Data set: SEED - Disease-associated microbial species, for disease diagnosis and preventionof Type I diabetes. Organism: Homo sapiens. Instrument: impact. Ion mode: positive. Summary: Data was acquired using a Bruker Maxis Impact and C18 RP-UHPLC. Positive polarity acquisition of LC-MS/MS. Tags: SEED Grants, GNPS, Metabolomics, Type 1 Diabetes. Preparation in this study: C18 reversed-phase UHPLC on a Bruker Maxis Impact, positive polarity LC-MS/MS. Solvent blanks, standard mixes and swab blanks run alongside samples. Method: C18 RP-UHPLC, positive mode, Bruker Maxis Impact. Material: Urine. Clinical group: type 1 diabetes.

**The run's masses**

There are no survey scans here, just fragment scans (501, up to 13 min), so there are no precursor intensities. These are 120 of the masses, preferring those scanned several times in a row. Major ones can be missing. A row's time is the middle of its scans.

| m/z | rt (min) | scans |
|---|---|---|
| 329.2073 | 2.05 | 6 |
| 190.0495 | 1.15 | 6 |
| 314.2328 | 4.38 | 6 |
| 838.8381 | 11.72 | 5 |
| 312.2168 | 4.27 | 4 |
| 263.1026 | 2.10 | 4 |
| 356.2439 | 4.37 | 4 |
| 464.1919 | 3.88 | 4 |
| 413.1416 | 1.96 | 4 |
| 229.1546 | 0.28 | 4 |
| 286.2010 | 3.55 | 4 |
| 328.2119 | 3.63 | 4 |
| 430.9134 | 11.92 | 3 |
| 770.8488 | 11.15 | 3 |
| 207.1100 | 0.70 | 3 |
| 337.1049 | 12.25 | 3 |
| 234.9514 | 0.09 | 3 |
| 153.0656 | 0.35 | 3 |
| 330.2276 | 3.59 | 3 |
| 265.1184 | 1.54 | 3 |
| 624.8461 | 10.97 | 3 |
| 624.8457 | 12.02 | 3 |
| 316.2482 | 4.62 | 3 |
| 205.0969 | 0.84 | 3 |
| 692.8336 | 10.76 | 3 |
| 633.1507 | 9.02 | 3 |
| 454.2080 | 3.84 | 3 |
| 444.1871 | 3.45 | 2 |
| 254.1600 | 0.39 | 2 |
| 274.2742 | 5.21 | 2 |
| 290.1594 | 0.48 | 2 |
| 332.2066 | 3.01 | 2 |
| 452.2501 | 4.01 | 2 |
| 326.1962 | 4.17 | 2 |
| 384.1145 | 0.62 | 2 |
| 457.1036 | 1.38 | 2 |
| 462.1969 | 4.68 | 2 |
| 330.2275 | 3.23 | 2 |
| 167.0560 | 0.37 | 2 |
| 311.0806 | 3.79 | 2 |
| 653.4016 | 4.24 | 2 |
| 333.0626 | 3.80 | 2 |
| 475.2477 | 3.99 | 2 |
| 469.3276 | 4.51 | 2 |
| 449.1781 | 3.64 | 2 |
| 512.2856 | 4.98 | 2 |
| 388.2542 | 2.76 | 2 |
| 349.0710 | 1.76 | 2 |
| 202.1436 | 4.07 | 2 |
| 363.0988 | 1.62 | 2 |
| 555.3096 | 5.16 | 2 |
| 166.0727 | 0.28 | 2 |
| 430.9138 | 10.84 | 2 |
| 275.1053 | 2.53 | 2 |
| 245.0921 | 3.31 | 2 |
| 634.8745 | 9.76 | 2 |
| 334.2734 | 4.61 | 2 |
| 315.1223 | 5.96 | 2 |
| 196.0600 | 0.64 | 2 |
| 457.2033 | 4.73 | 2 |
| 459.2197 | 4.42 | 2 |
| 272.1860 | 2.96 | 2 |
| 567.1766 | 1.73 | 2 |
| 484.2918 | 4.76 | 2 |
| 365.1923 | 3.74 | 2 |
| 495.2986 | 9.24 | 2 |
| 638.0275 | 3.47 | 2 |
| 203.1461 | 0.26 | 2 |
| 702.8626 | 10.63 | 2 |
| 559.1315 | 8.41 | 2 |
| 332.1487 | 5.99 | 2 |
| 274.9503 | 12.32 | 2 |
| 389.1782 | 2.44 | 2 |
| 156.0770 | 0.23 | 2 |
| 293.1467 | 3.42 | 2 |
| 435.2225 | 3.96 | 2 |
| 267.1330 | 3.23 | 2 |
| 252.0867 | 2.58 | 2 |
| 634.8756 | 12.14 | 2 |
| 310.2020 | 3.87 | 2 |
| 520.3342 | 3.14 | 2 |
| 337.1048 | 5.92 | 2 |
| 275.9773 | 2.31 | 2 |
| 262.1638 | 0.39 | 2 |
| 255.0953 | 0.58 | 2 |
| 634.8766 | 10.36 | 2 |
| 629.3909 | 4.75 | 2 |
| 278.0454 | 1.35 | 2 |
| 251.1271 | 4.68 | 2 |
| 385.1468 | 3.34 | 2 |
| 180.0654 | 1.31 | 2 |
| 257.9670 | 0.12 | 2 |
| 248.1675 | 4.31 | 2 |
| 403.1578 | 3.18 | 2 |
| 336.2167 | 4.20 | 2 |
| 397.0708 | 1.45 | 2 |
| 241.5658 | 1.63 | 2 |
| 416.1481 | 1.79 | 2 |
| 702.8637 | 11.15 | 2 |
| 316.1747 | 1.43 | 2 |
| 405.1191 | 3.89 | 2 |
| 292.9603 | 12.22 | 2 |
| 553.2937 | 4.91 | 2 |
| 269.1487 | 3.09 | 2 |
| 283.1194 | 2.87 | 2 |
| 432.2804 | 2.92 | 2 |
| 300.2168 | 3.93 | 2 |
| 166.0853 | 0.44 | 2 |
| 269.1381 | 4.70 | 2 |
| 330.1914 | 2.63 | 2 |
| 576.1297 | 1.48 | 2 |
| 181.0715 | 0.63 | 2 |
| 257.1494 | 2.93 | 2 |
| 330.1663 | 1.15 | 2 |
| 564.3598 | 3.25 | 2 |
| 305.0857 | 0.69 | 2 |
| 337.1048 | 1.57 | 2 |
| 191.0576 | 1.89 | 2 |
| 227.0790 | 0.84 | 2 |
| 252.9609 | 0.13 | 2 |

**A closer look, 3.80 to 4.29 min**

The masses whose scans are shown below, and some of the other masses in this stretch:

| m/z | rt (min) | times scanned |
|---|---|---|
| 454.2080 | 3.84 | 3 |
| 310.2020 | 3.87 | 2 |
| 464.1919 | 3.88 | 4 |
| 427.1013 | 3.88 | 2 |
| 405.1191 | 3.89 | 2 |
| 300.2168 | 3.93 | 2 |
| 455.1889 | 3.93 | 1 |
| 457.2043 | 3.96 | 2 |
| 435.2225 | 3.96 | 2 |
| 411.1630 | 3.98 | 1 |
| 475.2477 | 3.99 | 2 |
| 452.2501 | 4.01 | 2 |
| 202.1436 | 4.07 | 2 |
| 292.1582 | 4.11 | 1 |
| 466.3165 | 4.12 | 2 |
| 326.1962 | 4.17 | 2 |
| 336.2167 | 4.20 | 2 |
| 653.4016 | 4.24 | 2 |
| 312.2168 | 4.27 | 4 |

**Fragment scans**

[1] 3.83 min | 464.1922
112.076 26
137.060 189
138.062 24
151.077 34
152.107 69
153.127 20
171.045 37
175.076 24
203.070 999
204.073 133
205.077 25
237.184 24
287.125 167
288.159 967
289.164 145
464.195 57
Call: Likely formula C23H29NO9 ([M+H]+, ion C23H30NO9+).
Ranked candidates for C23H29NO9 [M+H]+:
COc1cc(C=CC=CC(=O)N2CCCCC2)ccc1OC1OC(C(=O)O)C(O)C(O)C1O (in silico): 22%
something else: 78%
Annotated peaks:
137.060 = C8H9O2+
152.107 = C9H14NO+
203.070 = C12H11O3+
288.159 = C17H22NO3+ loss of C6H8O6
464.195 = C23H30NO9+ (precursor)

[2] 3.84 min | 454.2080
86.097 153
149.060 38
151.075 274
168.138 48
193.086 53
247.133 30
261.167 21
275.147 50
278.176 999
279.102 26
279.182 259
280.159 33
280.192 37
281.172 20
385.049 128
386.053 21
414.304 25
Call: Likely formula C22H31NO9 ([M+H]+, ion C22H32NO9+).
Ranked candidates for C22H31NO9 [M+H]+:
O=C(O)C1OC(Oc2cc(CCCCC(=O)N3CCCCC3)ccc2O)C(O)C(O)C1O (in silico): 12%
O=C(O)C1OC(Oc2ccc(CCCCC(=O)N3CCCCC3)cc2O)C(O)C(O)C1O (in silico): 10%
something else: 78%
Annotated peaks:
86.097 = C5H12N+
151.075 = C9H11O2+
168.138 = C10H18NO+
193.086 = C11H13O3+
275.147 = C13H23O6+ loss of C9H9NO3
278.176 = C16H24NO3+ loss of C6H8O6

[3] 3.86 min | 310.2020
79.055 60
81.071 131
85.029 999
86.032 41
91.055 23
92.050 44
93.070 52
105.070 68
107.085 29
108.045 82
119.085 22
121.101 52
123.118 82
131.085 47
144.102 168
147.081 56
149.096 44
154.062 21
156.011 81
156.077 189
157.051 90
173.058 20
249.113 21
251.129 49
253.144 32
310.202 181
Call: acylcarnitine; CAR 10:3; C17H27NO4; [M+H]+.
Annotated peaks:
79.055 = C6H7+
81.071 = C6H9+
85.029 = C4H5O2+
92.050 = C6H6N+
93.070 = C7H9+
105.070 = C8H9+
108.045 = C6H6NO+
121.101 = C9H13+ loss of C8H15NO4
123.118 = C9H15+ loss of C8H13NO4
131.085 = C10H11+ loss of C7H17NO4
144.102 = C7H14NO2+ loss of C10H14O2
147.081 = C10H11O+ loss of C7H17NO3
149.096 = C10H13O+ loss of C7H15NO3
157.051 = C7H9O4+ loss of C10H19N
251.129 = C14H19O4+ loss of C3H9N
310.202 = C17H28NO4+ (precursor)

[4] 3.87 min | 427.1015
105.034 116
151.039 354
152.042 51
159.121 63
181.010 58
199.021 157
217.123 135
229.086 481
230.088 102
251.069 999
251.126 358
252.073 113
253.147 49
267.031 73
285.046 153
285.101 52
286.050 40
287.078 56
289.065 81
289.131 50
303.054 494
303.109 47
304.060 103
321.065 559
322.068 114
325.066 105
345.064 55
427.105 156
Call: Likely formula C20H20O9 ([M+Na]+, ion C20H20NaO9+).
Ranked candidates for C20H20O9 [M+Na]+:
COc1ccc(C(=O)c2ccccc2)c(OC2OC(C(=O)O)C(O)C(O)C2O)c1 (in silico): 15%
something else: 85%
Annotated peaks:
105.034 = C7H5O+
151.039 = C8H7O3+
181.010 = C6H6NaO5+
199.021 = C6H8NaO6+
217.123 = C14H17O2+
229.086 = C14H13O3+ loss of C6H7NaO6
251.069 = C14H12NaO3+ loss of C6H8O6
287.078 = C12H15O8+ loss of C8H5NaO

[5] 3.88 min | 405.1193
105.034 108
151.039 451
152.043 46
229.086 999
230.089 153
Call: Comes out with scan 4, and the two masses fit one molecule, C20H20O9, as [M+Na]+ there and [M+H]+ here. That would make the ion C20H21O9+.
Ranked candidates for C20H20O9 [M+H]+:
COc1ccc(C(=O)c2ccccc2)c(OC2OC(C(=O)O)C(O)C(O)C2O)c1 (in silico): 20%
something else: 80%
Annotated peaks:
105.034 = C7H5O+
151.039 = C8H7O3+
229.086 = C14H13O3+ loss of C6H8O6

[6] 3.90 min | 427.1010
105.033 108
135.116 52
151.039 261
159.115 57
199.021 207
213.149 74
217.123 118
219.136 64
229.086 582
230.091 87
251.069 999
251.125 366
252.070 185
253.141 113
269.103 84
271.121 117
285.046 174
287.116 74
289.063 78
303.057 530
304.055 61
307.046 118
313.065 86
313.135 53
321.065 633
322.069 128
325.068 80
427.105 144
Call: Likely formula C20H20O9 ([M+Na]+, ion C20H20NaO9+).
Ranked candidates for C20H20O9 [M+Na]+:
COc1ccc(C(=O)c2ccccc2)c(OC2OC(C(=O)O)C(O)C(O)C2O)c1 (in silico): 15%
something else: 85%
Annotated peaks:
151.039 = C8H7O3+
199.021 = C6H8NaO6+
217.123 = C14H17O2+
229.086 = C14H13O3+ loss of C6H7NaO6
251.069 = C14H12NaO3+ loss of C6H8O6
269.103 = C13H17O6+ loss of C7H3NaO3
307.046 = C14H11O8+ loss of C6H9NaO
325.068 = C16H14NaO6+ loss of C4H6O3
427.105 = C20H20NaO9+ (precursor)

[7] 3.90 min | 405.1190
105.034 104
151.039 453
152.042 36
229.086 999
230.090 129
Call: Appears at about the same time as scan 4, and together they fit one molecule, C20H20O9, as [M+Na]+ there and [M+H]+ here. That would make the ion C20H21O9+.
Ranked candidates for C20H20O9 [M+H]+:
COc1ccc(C(=O)c2ccccc2)c(OC2OC(C(=O)O)C(O)C(O)C2O)c1 (in silico): 20%
something else: 80%
Annotated peaks:
105.034 = C7H5O+
151.039 = C8H7O3+
229.086 = C14H13O3+ loss of C6H8O6

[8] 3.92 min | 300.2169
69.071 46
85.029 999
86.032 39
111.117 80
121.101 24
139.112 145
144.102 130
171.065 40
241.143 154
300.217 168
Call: acylcarnitine; CAR 9:1; C16H29NO4; [M+H]+.
Annotated peaks:
69.071 = C5H9+
85.029 = C4H5O2+
111.117 = C8H15+ loss of C8H15NO4
139.112 = C9H15O+ loss of C7H15NO3
144.102 = C7H14NO2+ loss of C9H16O2
171.065 = C8H11O4+ loss of C8H19N
241.143 = C13H21O4+ loss of C3H9N
300.217 = C16H30NO4+ (precursor)

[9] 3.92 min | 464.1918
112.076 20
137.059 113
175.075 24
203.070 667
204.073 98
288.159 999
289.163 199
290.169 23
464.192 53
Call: Likely formula C23H29NO9 ([M+H]+, ion C23H30NO9+). Class: Organooxygen compounds.
Ranked candidates for C23H29NO9 [M+H]+:
COc1cc(C=CC=CC(=O)N2CCCCC2)ccc1OC1OC(C(=O)O)C(O)C(O)C1O (in silico): 21%
COc1ccc(C=CC=CC(=O)N2CCCCC2)cc1OC1OC(C(=O)O)C(O)C(O)C1O (in silico): 3%
something else: 76%
Annotated peaks:
137.059 = C8H9O2+
203.070 = C12H11O3+
288.159 = C17H22NO3+ loss of C6H8O6
464.192 = C23H30NO9+ (precursor)

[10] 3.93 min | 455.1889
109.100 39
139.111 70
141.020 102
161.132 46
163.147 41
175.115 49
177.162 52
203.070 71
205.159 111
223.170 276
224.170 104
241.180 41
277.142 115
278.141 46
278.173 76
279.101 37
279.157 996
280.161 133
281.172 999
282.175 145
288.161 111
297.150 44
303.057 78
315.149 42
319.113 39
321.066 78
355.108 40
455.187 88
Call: Ion formula probably C20H32NaO10+. This scan alone may not settle the call.
Annotated peaks:
139.111 = C9H15O+
161.132 = C12H17+
203.070 = C12H11O3+
205.159 = C14H21O+
223.170 = C14H23O2+
241.180 = C14H25O3+
279.157 = C14H24NaO4+ loss of C6H8O6
281.172 = C14H26NaO4+ loss of C6H6O6
297.150 = C19H21O3+
455.187 = C20H32NaO10+ (precursor)

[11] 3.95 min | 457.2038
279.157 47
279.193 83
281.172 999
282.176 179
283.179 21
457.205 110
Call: Likely formula C20H34O10 ([M+Na]+, ion C20H34NaO10+). Another ion of the same compound would help confirm this.
Annotated peaks:
279.157 = C14H24NaO4+ loss of C6H10O6
279.193 = C15H28NaO3+ loss of C5H6O7
281.172 = C14H26NaO4+ loss of C6H8O6
457.205 = C20H34NaO10+ (precursor)

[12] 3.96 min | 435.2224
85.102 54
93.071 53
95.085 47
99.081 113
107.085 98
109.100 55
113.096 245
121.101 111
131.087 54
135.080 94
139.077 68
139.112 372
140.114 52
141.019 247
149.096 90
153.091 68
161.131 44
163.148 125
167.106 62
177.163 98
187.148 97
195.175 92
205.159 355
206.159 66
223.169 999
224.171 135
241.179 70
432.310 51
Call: Appears at about the same time as scan 11, and the two masses fit one molecule, C20H34O10, as [M+Na]+ there and [M+H]+ here. So this ion is probably C20H35O10+.
Annotated peaks:
85.102 = C6H13+
93.071 = C7H9+
95.085 = C7H11+
99.081 = C6H11O+
107.085 = C8H11+
109.100 = C8H13+
113.096 = C7H13O+
121.101 = C9H13+
135.080 = C9H11O+
139.112 = C9H15O+
141.019 = C6H5O4+
149.096 = C10H13O+
153.091 = C9H13O2+
163.148 = C12H19+
167.106 = C10H15O2+
177.163 = C13H21+
187.148 = C14H19+
195.175 = C13H23O+
205.159 = C14H21O+
223.169 = C14H23O2+
241.179 = C14H25O3+ loss of C6H10O7

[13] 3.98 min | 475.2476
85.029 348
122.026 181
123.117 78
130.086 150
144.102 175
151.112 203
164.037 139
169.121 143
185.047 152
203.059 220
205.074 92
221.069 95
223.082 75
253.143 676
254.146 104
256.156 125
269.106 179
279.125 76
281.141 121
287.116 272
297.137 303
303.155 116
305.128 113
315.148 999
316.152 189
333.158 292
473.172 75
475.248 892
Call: Likely formula C22H38N2O7S ([M+H]+, ion C22H39N2O7S+).
Ranked candidates for C22H38N2O7S [M+H]+:
CCCCCC=CC(CC(=O)OC(CC(=O)[O-])C[N+](C)(C)C)SCC(NC(C)=O)C(=O)O (in silico): 12%
CCCCCC=CC(CC(=O)OC(CCC(=O)[O-])[N+](C)(C)C)SCC(NC(C)=O)C(=O)O (in silico): 4%
something else: 84%
Annotated peaks:
85.029 = C4H5O2+
122.026 = C3H8NO2S+
123.117 = C9H15+
130.086 = C6H12NO2+
144.102 = C7H14NO2+
151.112 = C10H15O+
164.037 = C5H10NO3S+
169.121 = C10H17O2+
185.047 = C5H13O5S+
223.082 = C8H15O7+
253.143 = C14H21O4+
256.156 = C13H22NO4+
269.106 = C10H21O6S+
281.141 = C12H25O5S+ loss of C10H14N2O2
287.116 = C10H23O7S+ loss of C12H16N2
297.137 = C12H25O6S+ loss of C10H14N2O
303.155 = C13H23N2O6+ loss of C9H16OS
315.148 = C12H27O7S+ loss of C10H12N2
475.248 = C22H39N2O7S+ (precursor)

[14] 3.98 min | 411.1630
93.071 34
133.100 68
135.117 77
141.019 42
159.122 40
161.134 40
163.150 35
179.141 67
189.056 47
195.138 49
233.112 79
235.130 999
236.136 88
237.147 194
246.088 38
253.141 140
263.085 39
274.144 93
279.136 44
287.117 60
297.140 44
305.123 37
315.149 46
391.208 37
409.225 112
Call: Likely formula C18H28O9 ([M+Na]+, ion C18H28NaO9+). This scan alone may not settle the call.
Annotated peaks:
135.117 = C10H15+
141.019 = C6H5O4+
179.141 = C10H20NaO+
195.138 = C12H19O2+
235.130 = C12H20NaO3+ loss of C6H8O6
253.141 = C12H22NaO4+ loss of C6H6O5

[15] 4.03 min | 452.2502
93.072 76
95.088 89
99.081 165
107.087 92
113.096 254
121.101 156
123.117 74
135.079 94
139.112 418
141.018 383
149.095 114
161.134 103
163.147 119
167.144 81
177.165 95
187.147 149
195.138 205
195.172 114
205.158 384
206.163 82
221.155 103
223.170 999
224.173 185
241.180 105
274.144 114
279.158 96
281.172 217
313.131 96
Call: Appears at about the same time as scan 11, and together they fit one molecule, C20H34O10, as [M+Na]+ there and [M+NH4]+ here. The ion is then C20H38NO10+.
Annotated peaks:
99.081 = C6H11O+
107.087 = C8H11+
113.096 = C7H13O+
121.101 = C9H13+
123.117 = C9H15+
135.079 = C9H11O+
139.112 = C9H15O+
141.018 = C6H5O4+
149.095 = C10H13O+
161.134 = C12H17+
163.147 = C12H19+
167.144 = C11H19O+
177.165 = C13H21+
187.147 = C14H19+
195.138 = C12H19O2+
205.158 = C14H21O+
221.155 = C14H21O2+
223.170 = C14H23O2+
241.180 = C14H25O3+

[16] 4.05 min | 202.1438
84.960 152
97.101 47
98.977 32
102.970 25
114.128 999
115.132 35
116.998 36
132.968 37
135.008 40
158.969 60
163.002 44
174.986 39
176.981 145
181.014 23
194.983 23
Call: [M+H]+ of C10H19NO3, probably N-Acetylaminooctanoic acid, CCCCCCC(NC(C)=O)C(=O)O. Class: Carboxylic acids and derivatives.
Ranked candidates for C10H19NO3 [M+H]+:
N-Acetylaminooctanoic acid, CCCCCCC(NC(C)=O)C(=O)O: 73%
something else: 27%
Annotated peaks:
97.101 = C7H13+ loss of C3H7NO3
114.128 = C7H16N+ loss of C3H4O3

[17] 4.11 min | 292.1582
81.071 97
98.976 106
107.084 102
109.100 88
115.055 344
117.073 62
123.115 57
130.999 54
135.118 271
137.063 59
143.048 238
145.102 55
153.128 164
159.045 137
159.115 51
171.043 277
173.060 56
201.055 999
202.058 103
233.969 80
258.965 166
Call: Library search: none. No confident formula. Low-mass fragments fit 145.102 C11H13+, 135.118 C10H15+, 115.055 C9H7+.

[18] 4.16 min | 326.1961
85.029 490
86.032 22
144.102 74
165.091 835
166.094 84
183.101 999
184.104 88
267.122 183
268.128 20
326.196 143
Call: acylcarnitine; CAR 10:3;O; C17H27NO5; [M+H]+. The places of the oxygens and of any double bond are not determined.
Annotated peaks:
85.029 = C4H5O2+
144.102 = C7H14NO2+ loss of C10H14O3
165.091 = C10H13O2+ loss of C7H15NO3
183.101 = C10H15O3+ loss of C7H13NO2
267.122 = C14H19O5+ loss of C3H9N
326.196 = C17H28NO5+ (precursor)

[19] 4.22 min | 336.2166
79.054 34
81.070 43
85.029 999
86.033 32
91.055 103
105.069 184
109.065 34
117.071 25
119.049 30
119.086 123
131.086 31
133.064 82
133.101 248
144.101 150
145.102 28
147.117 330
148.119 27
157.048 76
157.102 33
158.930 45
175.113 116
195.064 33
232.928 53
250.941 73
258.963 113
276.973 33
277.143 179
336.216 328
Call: The ion is C19H30NO4+. Class: Fatty Acyls.
Annotated peaks:
81.070 = C6H9+
85.029 = C4H5O2+
91.055 = C7H7+
105.069 = C8H9+
119.086 = C9H11+
133.064 = C9H9O+
133.101 = C10H13+
147.117 = C11H15+ loss of C8H15NO4
175.113 = C12H15O+ loss of C7H15NO3
277.143 = C16H21O4+ loss of C3H9N
336.216 = C19H30NO4+ (precursor)

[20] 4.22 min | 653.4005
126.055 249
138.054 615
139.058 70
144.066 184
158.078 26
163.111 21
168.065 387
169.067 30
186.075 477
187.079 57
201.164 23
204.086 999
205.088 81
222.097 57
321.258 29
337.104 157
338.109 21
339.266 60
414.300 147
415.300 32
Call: [M+H]+ of C34H56N2O10; a weak lead is CC(=O)NC1C(OC2CCC3(C)C(C2)CC(O)C2C3CCC3(C)C(C(C)CCC(=O)NCC(=O)O)CCC23)OC(CO)C(O)C1O or something close to it. Class: Steroids and steroid derivatives.
Annotated peaks:
126.055 = C6H8NO2+
138.054 = C7H8NO2+
144.066 = C6H10NO3+
168.065 = C8H10NO3+
186.075 = C8H12NO4+
204.086 = C8H14NO5+
222.097 = C8H16NO6+
414.300 = C26H40NO3+

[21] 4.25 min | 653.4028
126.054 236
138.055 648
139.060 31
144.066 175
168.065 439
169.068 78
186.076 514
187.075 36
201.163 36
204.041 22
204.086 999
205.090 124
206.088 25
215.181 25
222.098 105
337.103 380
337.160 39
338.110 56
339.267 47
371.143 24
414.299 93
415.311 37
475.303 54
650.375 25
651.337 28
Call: Likely formula C34H56N2O10 ([M+H]+, ion C34H57N2O10+).
Annotated peaks:
126.054 = C6H8NO2+
138.055 = C7H8NO2+
144.066 = C6H10NO3+
168.065 = C8H10NO3+
186.076 = C8H12NO4+
204.086 = C8H14NO5+
222.098 = C8H16NO6+
338.110 = C12H20NO10+
414.299 = C26H40NO3+

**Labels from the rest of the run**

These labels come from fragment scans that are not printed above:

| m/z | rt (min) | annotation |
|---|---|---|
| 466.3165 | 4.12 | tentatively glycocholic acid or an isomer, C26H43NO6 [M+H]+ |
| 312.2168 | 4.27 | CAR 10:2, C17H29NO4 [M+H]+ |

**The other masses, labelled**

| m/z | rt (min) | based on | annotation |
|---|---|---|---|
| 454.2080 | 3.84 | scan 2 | probably C22H31NO9 [M+H]+ |
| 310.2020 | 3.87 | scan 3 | CAR 10:3, C17H27NO4 [M+H]+ |
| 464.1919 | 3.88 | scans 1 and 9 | probably C23H29NO9 [M+H]+ |
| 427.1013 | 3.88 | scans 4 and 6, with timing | probably [M+Na]+ of the molecule that gives 405.1191 (C20H20O9) |
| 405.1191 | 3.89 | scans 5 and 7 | probably C20H20O9 [M+H]+ |
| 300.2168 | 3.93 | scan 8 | CAR 9:1, C16H29NO4 [M+H]+ |
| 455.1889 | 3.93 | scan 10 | tentatively C20H32NaO10+ |
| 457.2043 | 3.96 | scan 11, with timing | probably [M+Na]+ of the molecule that gives 435.2225 (C20H34O10) |
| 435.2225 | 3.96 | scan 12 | probably C20H34O10 [M+H]+ |
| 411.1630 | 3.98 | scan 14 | probably C18H28O9 [M+Na]+ |
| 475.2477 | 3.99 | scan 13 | probably C22H38N2O7S [M+H]+ |
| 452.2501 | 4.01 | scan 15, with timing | probably [M+NH4]+ of the molecule that gives 435.2225 (C20H34O10) |
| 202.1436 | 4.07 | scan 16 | likely N-Acetylaminooctanoic acid, C10H19NO3 [M+H]+ |
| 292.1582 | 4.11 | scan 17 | unassigned |
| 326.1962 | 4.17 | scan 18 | CAR 10:3;O, C17H27NO5 [M+H]+ |
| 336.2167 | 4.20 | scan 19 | C19H30NO4+ |
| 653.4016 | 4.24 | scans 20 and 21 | tentatively CC(=O)NC1C(OC2CCC3(C)C(C2)CC(O)C2C3CCC3(C)C(C(C)CCC(=O)NCC(=O)O)CCC23)OC(CO)C(O)C1O or an isomer, C34H56N2O10 [M+H]+ |

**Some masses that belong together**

- At 3.89 min, 2 masses probably come from one molecule, C20H20O9: 405.1191 [M+H]+ and 427.1013 [M+Na]+.
- At 3.96 min, 3 masses probably come from one molecule, C20H34O10: 435.2225 [M+H]+, 457.2043 [M+Na]+ and 452.2501 [M+NH4]+.